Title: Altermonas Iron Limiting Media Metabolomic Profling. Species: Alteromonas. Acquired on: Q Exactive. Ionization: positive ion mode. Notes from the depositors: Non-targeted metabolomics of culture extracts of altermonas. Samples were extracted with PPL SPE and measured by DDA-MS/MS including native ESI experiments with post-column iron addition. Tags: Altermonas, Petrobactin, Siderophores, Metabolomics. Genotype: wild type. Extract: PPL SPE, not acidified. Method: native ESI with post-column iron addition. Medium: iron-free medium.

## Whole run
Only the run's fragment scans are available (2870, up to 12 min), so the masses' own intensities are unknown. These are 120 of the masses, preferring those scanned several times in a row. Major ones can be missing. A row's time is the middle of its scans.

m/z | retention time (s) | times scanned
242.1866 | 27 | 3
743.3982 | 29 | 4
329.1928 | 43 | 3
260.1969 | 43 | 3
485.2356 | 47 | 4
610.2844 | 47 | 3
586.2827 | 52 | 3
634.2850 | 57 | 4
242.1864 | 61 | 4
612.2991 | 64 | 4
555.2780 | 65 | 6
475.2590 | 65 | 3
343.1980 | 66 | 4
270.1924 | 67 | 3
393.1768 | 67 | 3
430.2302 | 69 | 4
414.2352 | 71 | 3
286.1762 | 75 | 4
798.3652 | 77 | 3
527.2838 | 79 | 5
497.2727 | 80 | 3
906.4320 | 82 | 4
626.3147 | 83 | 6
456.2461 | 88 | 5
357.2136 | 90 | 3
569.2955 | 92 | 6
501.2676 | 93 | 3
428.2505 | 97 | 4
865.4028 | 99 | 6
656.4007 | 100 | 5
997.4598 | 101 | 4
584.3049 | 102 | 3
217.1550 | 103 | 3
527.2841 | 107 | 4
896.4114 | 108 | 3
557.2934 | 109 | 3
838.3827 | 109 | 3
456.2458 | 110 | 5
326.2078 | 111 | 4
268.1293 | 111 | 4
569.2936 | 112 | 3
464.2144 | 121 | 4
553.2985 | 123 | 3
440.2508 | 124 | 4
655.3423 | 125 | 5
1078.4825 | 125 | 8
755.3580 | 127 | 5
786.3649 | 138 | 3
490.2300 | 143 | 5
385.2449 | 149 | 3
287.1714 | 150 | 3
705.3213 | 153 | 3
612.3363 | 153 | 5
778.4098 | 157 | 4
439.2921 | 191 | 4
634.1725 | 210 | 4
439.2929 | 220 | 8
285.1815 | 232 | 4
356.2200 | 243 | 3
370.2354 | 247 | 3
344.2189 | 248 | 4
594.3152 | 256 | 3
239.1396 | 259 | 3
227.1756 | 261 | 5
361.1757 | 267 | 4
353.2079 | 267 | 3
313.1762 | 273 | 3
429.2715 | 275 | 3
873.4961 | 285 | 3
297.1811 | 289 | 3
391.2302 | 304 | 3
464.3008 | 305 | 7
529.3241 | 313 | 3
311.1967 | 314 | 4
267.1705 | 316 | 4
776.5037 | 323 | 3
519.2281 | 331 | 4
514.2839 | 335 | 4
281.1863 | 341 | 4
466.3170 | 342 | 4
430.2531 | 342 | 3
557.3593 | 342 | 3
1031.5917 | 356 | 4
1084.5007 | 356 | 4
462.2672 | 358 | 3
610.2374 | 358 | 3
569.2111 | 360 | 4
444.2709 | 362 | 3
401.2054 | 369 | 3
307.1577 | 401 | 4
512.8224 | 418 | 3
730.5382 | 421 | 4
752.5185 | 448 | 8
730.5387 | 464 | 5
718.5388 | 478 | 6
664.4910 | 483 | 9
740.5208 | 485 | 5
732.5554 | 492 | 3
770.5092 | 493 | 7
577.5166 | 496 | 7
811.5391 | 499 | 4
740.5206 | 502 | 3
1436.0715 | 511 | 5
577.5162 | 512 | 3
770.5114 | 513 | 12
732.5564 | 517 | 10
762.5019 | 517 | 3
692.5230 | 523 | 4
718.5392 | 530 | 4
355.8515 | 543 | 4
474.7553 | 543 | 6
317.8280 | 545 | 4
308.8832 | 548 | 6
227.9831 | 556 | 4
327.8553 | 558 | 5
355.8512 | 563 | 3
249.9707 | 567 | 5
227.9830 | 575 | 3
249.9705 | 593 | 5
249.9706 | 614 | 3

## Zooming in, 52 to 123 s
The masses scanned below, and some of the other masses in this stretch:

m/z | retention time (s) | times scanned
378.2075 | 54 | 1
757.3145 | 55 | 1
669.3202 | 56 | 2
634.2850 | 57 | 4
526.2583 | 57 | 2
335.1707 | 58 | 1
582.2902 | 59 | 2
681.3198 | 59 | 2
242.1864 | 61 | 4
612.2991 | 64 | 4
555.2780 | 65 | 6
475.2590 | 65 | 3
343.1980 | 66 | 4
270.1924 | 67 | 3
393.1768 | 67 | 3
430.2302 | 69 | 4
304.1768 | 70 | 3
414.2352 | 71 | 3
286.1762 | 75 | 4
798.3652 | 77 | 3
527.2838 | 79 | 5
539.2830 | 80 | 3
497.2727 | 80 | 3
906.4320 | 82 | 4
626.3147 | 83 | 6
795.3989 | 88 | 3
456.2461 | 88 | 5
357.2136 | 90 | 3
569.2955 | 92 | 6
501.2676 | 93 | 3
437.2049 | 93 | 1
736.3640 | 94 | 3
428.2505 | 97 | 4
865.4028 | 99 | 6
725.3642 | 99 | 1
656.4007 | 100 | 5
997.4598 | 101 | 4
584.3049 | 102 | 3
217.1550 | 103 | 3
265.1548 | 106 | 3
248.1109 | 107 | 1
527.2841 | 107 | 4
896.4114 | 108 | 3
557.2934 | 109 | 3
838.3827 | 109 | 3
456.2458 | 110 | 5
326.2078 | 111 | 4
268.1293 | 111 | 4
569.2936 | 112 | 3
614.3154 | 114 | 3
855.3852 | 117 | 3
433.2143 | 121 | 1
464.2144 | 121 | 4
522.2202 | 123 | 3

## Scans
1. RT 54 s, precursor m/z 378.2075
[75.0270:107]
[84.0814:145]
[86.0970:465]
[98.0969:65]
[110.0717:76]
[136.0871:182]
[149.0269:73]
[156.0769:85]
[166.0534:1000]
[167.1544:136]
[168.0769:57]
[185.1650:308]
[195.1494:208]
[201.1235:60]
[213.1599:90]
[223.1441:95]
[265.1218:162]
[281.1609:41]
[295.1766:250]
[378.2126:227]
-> Ion C16H32N3O5S+, likely [M+H]+ of C16H31N3O5S; structure open. Estimated probability 0.80. Class: Polypeptides.
Annotated peaks:
  265.1218: C10H21N2O4S+
  223.1441: C12H19N2O2+
  213.1599: C11H21N2O2+
  201.1235: C9H17N2O3+
  195.1494: C11H19N2O+
  185.1650: C10H21N2O+
  168.0769: C7H10N3O2+
  167.1544: C10H19N2+
  166.0534: C5H12NO3S+
  156.0769: C6H10N3O2+
  149.0269: C5H9O3S+
  136.0871: C7H10N3+
  110.0717: C5H8N3+
  98.0969: C6H12N+
  86.0970: C5H12N+
  84.0814: C5H10N+
  75.0270: C3H7S+
Possible structures for C16H31N3O5S [M+H]+ (probability):
  CC(C)CC(N)C(=O)NC(C(=O)NC(CCS(C)=O)C(=O)O)C(C)C (in silico): 0.12
  CCC(C)C(N)C(=O)NC(C(=O)NC(CCS(C)=O)C(=O)O)C(C)C (in silico): 0.07
  not listed: 0.81

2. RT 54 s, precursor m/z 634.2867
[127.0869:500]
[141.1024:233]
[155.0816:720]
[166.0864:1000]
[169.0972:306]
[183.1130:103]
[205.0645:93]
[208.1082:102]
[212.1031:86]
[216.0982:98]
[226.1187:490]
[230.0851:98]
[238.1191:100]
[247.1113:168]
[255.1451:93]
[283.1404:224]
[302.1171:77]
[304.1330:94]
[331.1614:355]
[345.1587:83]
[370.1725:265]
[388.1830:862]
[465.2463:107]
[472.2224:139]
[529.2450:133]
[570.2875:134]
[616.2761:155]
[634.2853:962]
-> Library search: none. Candidate ion formulas, none certain: C33H40N5O8+ 0.16. Losses from the precursor: H2O to 616.2761. By mass alone: 169.0972 C8H13N2O2+, 155.0816 C7H11N2O2+, 141.1024 C7H13N2O+, 127.0869 C6H11N2O+.

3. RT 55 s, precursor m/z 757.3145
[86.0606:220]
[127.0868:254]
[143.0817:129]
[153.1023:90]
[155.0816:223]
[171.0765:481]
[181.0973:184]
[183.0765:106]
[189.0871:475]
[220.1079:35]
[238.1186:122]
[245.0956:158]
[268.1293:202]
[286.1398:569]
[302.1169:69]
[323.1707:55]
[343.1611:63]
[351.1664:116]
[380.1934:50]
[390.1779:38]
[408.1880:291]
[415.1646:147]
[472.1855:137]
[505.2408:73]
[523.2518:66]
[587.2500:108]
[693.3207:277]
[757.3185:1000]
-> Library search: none. Candidate ion formulas, none certain: C33H49N4O16+ 0.09. By mass alone: 171.0765 C7H11N2O3+, 155.0816 C7H11N2O2+, 153.1023 C8H13N2O+, 143.0817 C6H11N2O2+, 127.0868 C6H11N2O+, 86.0606 C4H8NO+.

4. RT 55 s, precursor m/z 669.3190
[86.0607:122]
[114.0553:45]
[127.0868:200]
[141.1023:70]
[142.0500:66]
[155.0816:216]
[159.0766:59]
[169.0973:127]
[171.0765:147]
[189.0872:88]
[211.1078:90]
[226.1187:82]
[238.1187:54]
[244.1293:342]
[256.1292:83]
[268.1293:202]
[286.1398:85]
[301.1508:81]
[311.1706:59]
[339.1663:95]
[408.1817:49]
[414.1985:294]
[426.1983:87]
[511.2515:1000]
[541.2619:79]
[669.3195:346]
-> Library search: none. Candidate ion formulas, none certain: C27H49N4O15+ 0.22. By mass alone: 171.0765 C7H11N2O3+, 169.0973 C8H13N2O2+, 159.0766 C6H11N2O3+, 155.0816 C7H11N2O2+, 142.0500 C6H8NO3+, 141.1023 C7H13N2O+, 127.0868 C6H11N2O+, 86.0607 C4H8NO+.

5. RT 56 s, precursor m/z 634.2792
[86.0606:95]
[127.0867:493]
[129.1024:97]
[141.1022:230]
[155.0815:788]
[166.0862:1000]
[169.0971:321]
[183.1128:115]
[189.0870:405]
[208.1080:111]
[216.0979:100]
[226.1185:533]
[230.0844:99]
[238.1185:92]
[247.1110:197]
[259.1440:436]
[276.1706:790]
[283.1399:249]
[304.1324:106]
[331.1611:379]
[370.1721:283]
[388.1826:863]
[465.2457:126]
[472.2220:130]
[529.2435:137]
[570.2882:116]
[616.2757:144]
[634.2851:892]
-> Tentative composition C26H41N7NaO10+. This ion alone may not settle the call. Estimated probability 0.57.
Annotated peaks:
  634.2851: precursor
  388.1826: C15H26N5O7+
  276.1706: C15H22N3O2+
  259.1440: C15H19N2O2+
  238.1185: C11H16N3O3+
  226.1185: C10H16N3O3+
  208.1080: C10H14N3O2+
  183.1128: C9H15N2O2+
  169.0971: C8H13N2O2+
  166.0862: C9H12NO2+
  155.0815: C7H11N2O2+
  141.1022: C7H13N2O+
  129.1024: C6H13N2O+
  127.0867: C6H11N2O+
  86.0606: C4H8NO+

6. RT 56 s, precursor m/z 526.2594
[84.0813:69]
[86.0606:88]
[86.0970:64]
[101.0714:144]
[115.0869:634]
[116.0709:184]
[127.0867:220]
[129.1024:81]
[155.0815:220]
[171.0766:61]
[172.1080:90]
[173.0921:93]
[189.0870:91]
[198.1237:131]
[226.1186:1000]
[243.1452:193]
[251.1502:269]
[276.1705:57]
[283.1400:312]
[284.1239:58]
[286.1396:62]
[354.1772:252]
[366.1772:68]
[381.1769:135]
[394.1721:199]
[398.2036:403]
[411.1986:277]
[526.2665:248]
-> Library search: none. Formula: undetermined. By mass alone: 173.0921 C7H13N2O3+, 172.1080 C7H14N3O2+, 171.0766 C7H11N2O3+, 155.0815 C7H11N2O2+, 129.1024 C6H13N2O+, 127.0867 C6H11N2O+, 116.0709 C5H10NO2+, 115.0869 C5H11N2O+, 101.0714 C4H9N2O+, 86.0970 C5H12N+, 86.0606 C4H8NO+, 84.0813 C5H10N+.

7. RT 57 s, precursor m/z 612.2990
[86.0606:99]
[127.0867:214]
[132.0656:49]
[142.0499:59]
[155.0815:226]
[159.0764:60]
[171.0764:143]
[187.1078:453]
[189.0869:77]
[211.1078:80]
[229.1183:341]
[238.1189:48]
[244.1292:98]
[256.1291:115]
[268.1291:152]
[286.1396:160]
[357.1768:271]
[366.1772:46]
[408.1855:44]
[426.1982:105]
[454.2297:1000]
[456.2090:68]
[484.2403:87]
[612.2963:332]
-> Tentative composition C26H42N7O10+. Estimated probability 0.68.
Annotated peaks:
  612.2963: precursor
  484.2403: C21H34N5O8+
  456.2090: C19H30N5O8+
  454.2297: C20H32N5O7+
  426.1982: C18H28N5O7+
  286.1396: C12H20N3O5+
  268.1291: C12H18N3O4+
  256.1291: C11H18N3O4+
  244.1292: C10H18N3O4+
  238.1189: C11H16N3O3+
  229.1183: C10H17N2O4+
  211.1078: C10H15N2O3+
  189.0869: C7H13N2O4+
  187.1078: C8H15N2O3+
  171.0764: C7H11N2O3+
  159.0764: C6H11N2O3+
  155.0815: C7H11N2O2+
  142.0499: C6H8NO3+
  132.0656: C5H10NO3+
  127.0867: C6H11N2O+
  86.0606: C4H8NO+

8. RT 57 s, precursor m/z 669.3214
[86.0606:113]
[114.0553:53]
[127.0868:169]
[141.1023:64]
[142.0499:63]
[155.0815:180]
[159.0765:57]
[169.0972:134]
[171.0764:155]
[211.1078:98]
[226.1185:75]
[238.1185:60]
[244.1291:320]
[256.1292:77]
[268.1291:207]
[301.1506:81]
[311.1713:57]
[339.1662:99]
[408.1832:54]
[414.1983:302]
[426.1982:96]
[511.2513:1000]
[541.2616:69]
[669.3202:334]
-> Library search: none. Candidate ion formulas, none certain: C28H45N8O11+ 0.08. By mass alone: 171.0764 C7H11N2O3+, 169.0972 C8H13N2O2+, 159.0765 C6H11N2O3+, 155.0815 C7H11N2O2+, 142.0499 C6H8NO3+, 141.1023 C7H13N2O+, 127.0868 C6H11N2O+, 114.0553 C5H8NO2+, 86.0606 C4H8NO+.

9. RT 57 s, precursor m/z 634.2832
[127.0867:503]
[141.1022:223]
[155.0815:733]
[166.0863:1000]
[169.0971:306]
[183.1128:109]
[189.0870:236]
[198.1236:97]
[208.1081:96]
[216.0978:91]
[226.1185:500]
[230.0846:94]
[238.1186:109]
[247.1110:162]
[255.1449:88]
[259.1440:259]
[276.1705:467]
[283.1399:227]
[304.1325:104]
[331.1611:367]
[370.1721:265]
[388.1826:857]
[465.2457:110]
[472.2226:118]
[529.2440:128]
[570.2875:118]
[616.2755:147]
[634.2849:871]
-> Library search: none. Candidate ion formulas, none certain: C28H40N7O10+ 0.15. By mass alone: 169.0971 C8H13N2O2+, 155.0815 C7H11N2O2+, 141.1022 C7H13N2O+, 127.0867 C6H11N2O+.

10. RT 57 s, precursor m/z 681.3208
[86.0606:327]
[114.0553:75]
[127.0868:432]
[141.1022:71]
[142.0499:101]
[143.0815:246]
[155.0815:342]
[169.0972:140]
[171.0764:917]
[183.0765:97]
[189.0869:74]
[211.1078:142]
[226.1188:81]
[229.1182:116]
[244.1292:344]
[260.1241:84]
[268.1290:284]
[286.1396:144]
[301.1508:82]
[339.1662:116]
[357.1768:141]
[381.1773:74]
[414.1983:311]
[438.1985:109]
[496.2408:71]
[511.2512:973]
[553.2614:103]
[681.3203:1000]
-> Ion C29H45N8O11+, likely [M+H]+ of C29H44N8O11; structure open. Estimated probability 0.86.
Annotated peaks:
  681.3203: precursor
  553.2614: C24H37N6O9+
  511.2512: C22H35N6O8+
  496.2408: C22H34N5O8+
  286.1396: C12H20N3O5+
  268.1290: C12H18N3O4+
  260.1241: C10H18N3O5+
  244.1292: C10H18N3O4+
  229.1182: C10H17N2O4+
  226.1188: C10H16N3O3+
  211.1078: C10H15N2O3+
  189.0869: C7H13N2O4+
  183.0765: C8H11N2O3+
  171.0764: C7H11N2O3+
  169.0972: C8H13N2O2+
  155.0815: C7H11N2O2+
  143.0815: C6H11N2O2+
  142.0499: C6H8NO3+
  141.1022: C7H13N2O+
  127.0868: C6H11N2O+
  114.0553: C5H8NO2+
  86.0606: C4H8NO+

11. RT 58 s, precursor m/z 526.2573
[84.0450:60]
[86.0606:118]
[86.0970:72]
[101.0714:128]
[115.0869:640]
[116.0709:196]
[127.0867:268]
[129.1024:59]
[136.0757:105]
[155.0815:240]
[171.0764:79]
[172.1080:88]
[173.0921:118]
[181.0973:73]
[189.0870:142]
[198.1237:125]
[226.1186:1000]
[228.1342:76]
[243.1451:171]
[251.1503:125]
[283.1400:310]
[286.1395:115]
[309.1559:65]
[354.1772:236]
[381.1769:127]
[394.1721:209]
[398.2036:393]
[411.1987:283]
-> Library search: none. Formula: undetermined. By mass alone: 173.0921 C7H13N2O3+, 172.1080 C7H14N3O2+, 171.0764 C7H11N2O3+, 155.0815 C7H11N2O2+, 136.0757 C8H10NO+, 129.1024 C6H13N2O+, 127.0867 C6H11N2O+, 116.0709 C5H10NO2+, 115.0869 C5H11N2O+, 101.0714 C4H9N2O+, 86.0970 C5H12N+, 86.0606 C4H8NO+, 84.0450 C4H6NO+.

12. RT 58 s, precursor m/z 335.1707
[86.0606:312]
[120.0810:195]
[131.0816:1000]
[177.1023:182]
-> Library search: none. Candidate ion formulas, none certain: C16H23N4O4+ 0.13. By mass alone: 131.0816 C5H11N2O2+, 120.0810 C8H10N+, 86.0606 C4H8NO+. Often a marker: 120.0810 (phenylalanine immonium); isomers are possible.

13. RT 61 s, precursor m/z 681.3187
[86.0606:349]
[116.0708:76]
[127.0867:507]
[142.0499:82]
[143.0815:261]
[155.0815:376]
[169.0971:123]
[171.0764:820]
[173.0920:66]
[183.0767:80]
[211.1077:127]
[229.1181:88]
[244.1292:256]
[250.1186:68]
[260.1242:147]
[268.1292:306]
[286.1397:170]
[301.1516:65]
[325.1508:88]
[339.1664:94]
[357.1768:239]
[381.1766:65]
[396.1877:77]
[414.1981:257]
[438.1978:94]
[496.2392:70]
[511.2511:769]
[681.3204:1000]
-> Ion C29H45N8O11+, likely [M+H]+ of C29H44N8O11; structure open. Estimated probability 0.86.
Annotated peaks:
  681.3204: precursor
  511.2511: C22H35N6O8+
  286.1397: C12H20N3O5+
  268.1292: C12H18N3O4+
  260.1242: C10H18N3O5+
  250.1186: C12H16N3O3+
  244.1292: C10H18N3O4+
  229.1181: C10H17N2O4+
  211.1077: C10H15N2O3+
  183.0767: C8H11N2O3+
  173.0920: C7H13N2O3+
  171.0764: C7H11N2O3+
  169.0971: C8H13N2O2+
  155.0815: C7H11N2O2+
  143.0815: C6H11N2O2+
  142.0499: C6H8NO3+
  127.0867: C6H11N2O+
  116.0708: C5H10NO2+
  86.0606: C4H8NO+

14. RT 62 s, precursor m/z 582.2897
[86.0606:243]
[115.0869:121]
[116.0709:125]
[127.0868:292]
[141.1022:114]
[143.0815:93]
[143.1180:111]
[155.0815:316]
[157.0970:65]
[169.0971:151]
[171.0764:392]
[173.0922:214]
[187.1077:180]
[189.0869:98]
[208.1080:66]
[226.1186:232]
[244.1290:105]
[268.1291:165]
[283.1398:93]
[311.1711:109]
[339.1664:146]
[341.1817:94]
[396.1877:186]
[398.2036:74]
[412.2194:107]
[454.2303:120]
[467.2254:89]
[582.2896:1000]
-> Tentative composition C25H40N7O9+. This ion alone may not settle the call. Estimated probability 0.73.
Annotated peaks:
  582.2896: precursor
  467.2254: C20H31N6O7+
  454.2303: C20H32N5O7+
  412.2194: C18H30N5O6+
  398.2036: C17H28N5O6+
  396.1877: C17H26N5O6+
  268.1291: C12H18N3O4+
  244.1290: C10H18N3O4+
  226.1186: C10H16N3O3+
  208.1080: C10H14N3O2+
  189.0869: C7H13N2O4+
  187.1077: C8H15N2O3+
  173.0922: C7H13N2O3+
  171.0764: C7H11N2O3+
  169.0971: C8H13N2O2+
  157.0970: C7H13N2O2+
  155.0815: C7H11N2O2+
  143.1180: C7H15N2O+
  143.0815: C6H11N2O2+
  141.1022: C7H13N2O+
  127.0868: C6H11N2O+
  116.0709: C5H10NO2+
  115.0869: C5H11N2O+
  86.0606: C4H8NO+

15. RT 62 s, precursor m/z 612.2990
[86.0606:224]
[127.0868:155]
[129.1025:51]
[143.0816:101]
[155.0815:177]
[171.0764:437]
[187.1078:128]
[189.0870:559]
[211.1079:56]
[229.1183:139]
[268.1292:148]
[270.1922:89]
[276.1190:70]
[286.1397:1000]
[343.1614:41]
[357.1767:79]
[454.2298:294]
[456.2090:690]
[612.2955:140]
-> Ion C26H42N7O10+, likely [M+H]+ of C26H41N7O10; structure open. A better scan would help confirm this. Estimated probability 0.80.
Annotated peaks:
  612.2955: precursor
  456.2090: C19H30N5O8+
  454.2298: C20H32N5O7+
  286.1397: C12H20N3O5+
  276.1190: C10H18N3O6+
  270.1922: C12H24N5O2+
  268.1292: C12H18N3O4+
  229.1183: C10H17N2O4+
  211.1079: C10H15N2O3+
  189.0870: C7H13N2O4+
  187.1078: C8H15N2O3+
  171.0764: C7H11N2O3+
  155.0815: C7H11N2O2+
  143.0816: C6H11N2O2+
  129.1025: C6H13N2O+
  127.0868: C6H11N2O+
  86.0606: C4H8NO+

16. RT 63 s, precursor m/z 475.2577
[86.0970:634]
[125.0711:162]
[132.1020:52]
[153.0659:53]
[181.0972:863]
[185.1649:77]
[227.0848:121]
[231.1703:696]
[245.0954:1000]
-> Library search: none. Formula: undetermined. By mass alone: 153.0659 C7H9N2O2+, 132.1020 C6H14NO2+, 125.0711 C6H9N2O+, 86.0970 C5H12N+. Often a marker: 86.0970 (leucine or isoleucine immonium); isomers are possible.

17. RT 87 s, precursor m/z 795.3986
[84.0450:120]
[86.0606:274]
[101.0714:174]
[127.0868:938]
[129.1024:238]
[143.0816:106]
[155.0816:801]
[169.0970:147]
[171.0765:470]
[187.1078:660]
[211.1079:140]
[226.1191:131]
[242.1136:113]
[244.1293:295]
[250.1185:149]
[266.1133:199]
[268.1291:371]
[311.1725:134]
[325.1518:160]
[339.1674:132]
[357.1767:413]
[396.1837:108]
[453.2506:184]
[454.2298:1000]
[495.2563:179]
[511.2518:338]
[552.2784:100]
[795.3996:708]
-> Tentative composition C34H55N10O12+. Estimated probability 0.59.
Annotated peaks:
  795.3996: precursor
  268.1291: C12H18N3O4+
  266.1133: C12H16N3O4+
  250.1185: C12H16N3O3+
  244.1293: C10H18N3O4+
  242.1136: C10H16N3O4+
  226.1191: C10H16N3O3+
  211.1079: C10H15N2O3+
  187.1078: C8H15N2O3+
  171.0765: C7H11N2O3+
  169.0970: C8H13N2O2+
  155.0816: C7H11N2O2+
  143.0816: C6H11N2O2+
  129.1024: C6H13N2O+
  127.0868: C6H11N2O+
  101.0714: C4H9N2O+
  86.0606: C4H8NO+
  84.0450: C4H6NO+

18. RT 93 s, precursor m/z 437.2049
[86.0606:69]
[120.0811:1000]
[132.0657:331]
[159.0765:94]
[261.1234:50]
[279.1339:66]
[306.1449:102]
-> Tentative composition C20H29N4O7+. A better scan would help confirm this. Estimated probability 0.62.
Annotated peaks:
  306.1449: C15H20N3O4+
  279.1339: C14H19N2O4+
  261.1234: C14H17N2O3+
  159.0765: C6H11N2O3+
  132.0657: C5H10NO3+
  120.0811: C8H10N+
  86.0606: C4H8NO+

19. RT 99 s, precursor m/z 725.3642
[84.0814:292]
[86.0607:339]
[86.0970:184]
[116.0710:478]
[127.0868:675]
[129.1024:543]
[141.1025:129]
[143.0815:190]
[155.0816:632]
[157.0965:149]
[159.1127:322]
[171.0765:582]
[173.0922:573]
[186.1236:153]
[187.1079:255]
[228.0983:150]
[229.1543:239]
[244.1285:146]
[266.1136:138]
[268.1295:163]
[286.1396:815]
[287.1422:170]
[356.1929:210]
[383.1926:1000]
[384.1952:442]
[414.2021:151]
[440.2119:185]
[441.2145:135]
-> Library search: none. Formula: undetermined. By mass alone: 173.0922 C7H13N2O3+, 171.0765 C7H11N2O3+, 159.1127 C7H15N2O2+, 155.0816 C7H11N2O2+, 143.0815 C6H11N2O2+, 141.1025 C7H13N2O+, 129.1024 C6H13N2O+, 127.0868 C6H11N2O+, 116.0710 C5H10NO2+, 86.0970 C5H12N+, 86.0607 C4H8NO+, 84.0814 C5H10N+. Often a marker: 86.0970 (leucine or isoleucine immonium), 84.0814 (lysine or pipecolate immonium); isomers are possible.

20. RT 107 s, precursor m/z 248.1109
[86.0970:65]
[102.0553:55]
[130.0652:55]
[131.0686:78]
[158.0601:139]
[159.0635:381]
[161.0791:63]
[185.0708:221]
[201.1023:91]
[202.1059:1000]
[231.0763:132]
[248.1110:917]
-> Tentative composition C13H15N2O3+. The selected precursor is its M+1 isotope peak.

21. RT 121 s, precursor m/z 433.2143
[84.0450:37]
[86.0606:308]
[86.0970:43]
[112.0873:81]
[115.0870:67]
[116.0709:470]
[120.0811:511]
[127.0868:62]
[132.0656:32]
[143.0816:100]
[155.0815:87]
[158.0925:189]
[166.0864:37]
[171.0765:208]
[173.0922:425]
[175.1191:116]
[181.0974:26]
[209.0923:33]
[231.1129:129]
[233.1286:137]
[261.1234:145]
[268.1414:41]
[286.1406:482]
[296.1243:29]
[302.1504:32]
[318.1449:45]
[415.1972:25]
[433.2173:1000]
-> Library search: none. Formula: undetermined. By mass alone: 173.0922 C7H13N2O3+, 171.0765 C7H11N2O3+, 158.0925 C6H12N3O2+, 155.0815 C7H11N2O2+, 143.0816 C6H11N2O2+, 132.0656 C5H10NO3+, 127.0868 C6H11N2O+, 120.0811 C8H10N+, 116.0709 C5H10NO2+, 115.0870 C5H11N2O+, 112.0873 C5H10N3+, 86.0970 C5H12N+, 86.0606 C4H8NO+, 84.0450 C4H6NO+. Often a marker: 120.0811 (phenylalanine immonium); isomers are possible.

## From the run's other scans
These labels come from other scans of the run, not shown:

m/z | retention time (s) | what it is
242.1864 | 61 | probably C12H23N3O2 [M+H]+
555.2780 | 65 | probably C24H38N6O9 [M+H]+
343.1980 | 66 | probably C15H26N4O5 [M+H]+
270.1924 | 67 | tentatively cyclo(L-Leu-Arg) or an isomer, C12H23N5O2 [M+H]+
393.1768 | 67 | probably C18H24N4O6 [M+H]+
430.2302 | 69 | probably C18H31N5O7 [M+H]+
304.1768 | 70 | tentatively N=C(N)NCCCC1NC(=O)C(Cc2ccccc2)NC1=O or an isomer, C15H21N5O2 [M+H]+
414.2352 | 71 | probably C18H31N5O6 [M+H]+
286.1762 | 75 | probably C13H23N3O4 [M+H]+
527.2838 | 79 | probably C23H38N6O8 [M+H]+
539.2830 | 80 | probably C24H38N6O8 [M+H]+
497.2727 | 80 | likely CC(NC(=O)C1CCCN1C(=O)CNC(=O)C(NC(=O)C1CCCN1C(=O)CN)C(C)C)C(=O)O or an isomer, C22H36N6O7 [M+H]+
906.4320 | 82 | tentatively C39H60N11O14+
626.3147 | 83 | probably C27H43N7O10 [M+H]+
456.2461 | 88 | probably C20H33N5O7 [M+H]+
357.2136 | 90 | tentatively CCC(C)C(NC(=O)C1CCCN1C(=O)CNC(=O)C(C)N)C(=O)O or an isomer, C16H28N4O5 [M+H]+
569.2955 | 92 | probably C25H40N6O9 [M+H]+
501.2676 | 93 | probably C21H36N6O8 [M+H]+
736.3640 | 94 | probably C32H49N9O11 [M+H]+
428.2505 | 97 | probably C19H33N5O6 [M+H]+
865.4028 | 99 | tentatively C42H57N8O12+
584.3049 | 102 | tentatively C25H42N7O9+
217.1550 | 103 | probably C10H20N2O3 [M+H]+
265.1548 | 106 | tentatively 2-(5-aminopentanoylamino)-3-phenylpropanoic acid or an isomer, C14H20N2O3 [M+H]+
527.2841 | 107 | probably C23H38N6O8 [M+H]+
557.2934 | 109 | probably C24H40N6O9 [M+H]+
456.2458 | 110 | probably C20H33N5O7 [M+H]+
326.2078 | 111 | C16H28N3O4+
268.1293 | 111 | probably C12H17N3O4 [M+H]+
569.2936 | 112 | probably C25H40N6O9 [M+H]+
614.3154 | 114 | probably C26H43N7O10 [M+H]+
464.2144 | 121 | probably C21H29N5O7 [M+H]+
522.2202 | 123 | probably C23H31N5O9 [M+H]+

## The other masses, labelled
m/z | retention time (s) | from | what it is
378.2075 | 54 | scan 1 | probably C16H31N3O5S [M+H]+
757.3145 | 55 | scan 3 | unassigned
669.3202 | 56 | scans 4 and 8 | unassigned
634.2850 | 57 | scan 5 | tentatively C26H41N7NaO10+
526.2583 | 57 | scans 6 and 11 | unassigned
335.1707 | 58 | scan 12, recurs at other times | unassigned (perhaps background, or a peak's tail)
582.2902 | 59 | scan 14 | tentatively C25H40N7O9+
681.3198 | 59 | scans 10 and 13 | probably C29H44N8O11 [M+H]+
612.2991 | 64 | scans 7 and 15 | probably C26H41N7O10 [M+H]+
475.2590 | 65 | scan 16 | unassigned
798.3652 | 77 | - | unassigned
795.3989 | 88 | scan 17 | tentatively C34H55N10O12+
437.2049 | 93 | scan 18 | tentatively C20H29N4O7+
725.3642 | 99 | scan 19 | unassigned
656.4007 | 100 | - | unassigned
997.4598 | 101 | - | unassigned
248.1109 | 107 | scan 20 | perhaps an isotope peak of C13H15N2O3+
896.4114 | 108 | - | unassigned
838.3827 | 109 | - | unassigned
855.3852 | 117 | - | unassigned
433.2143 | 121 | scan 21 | unassigned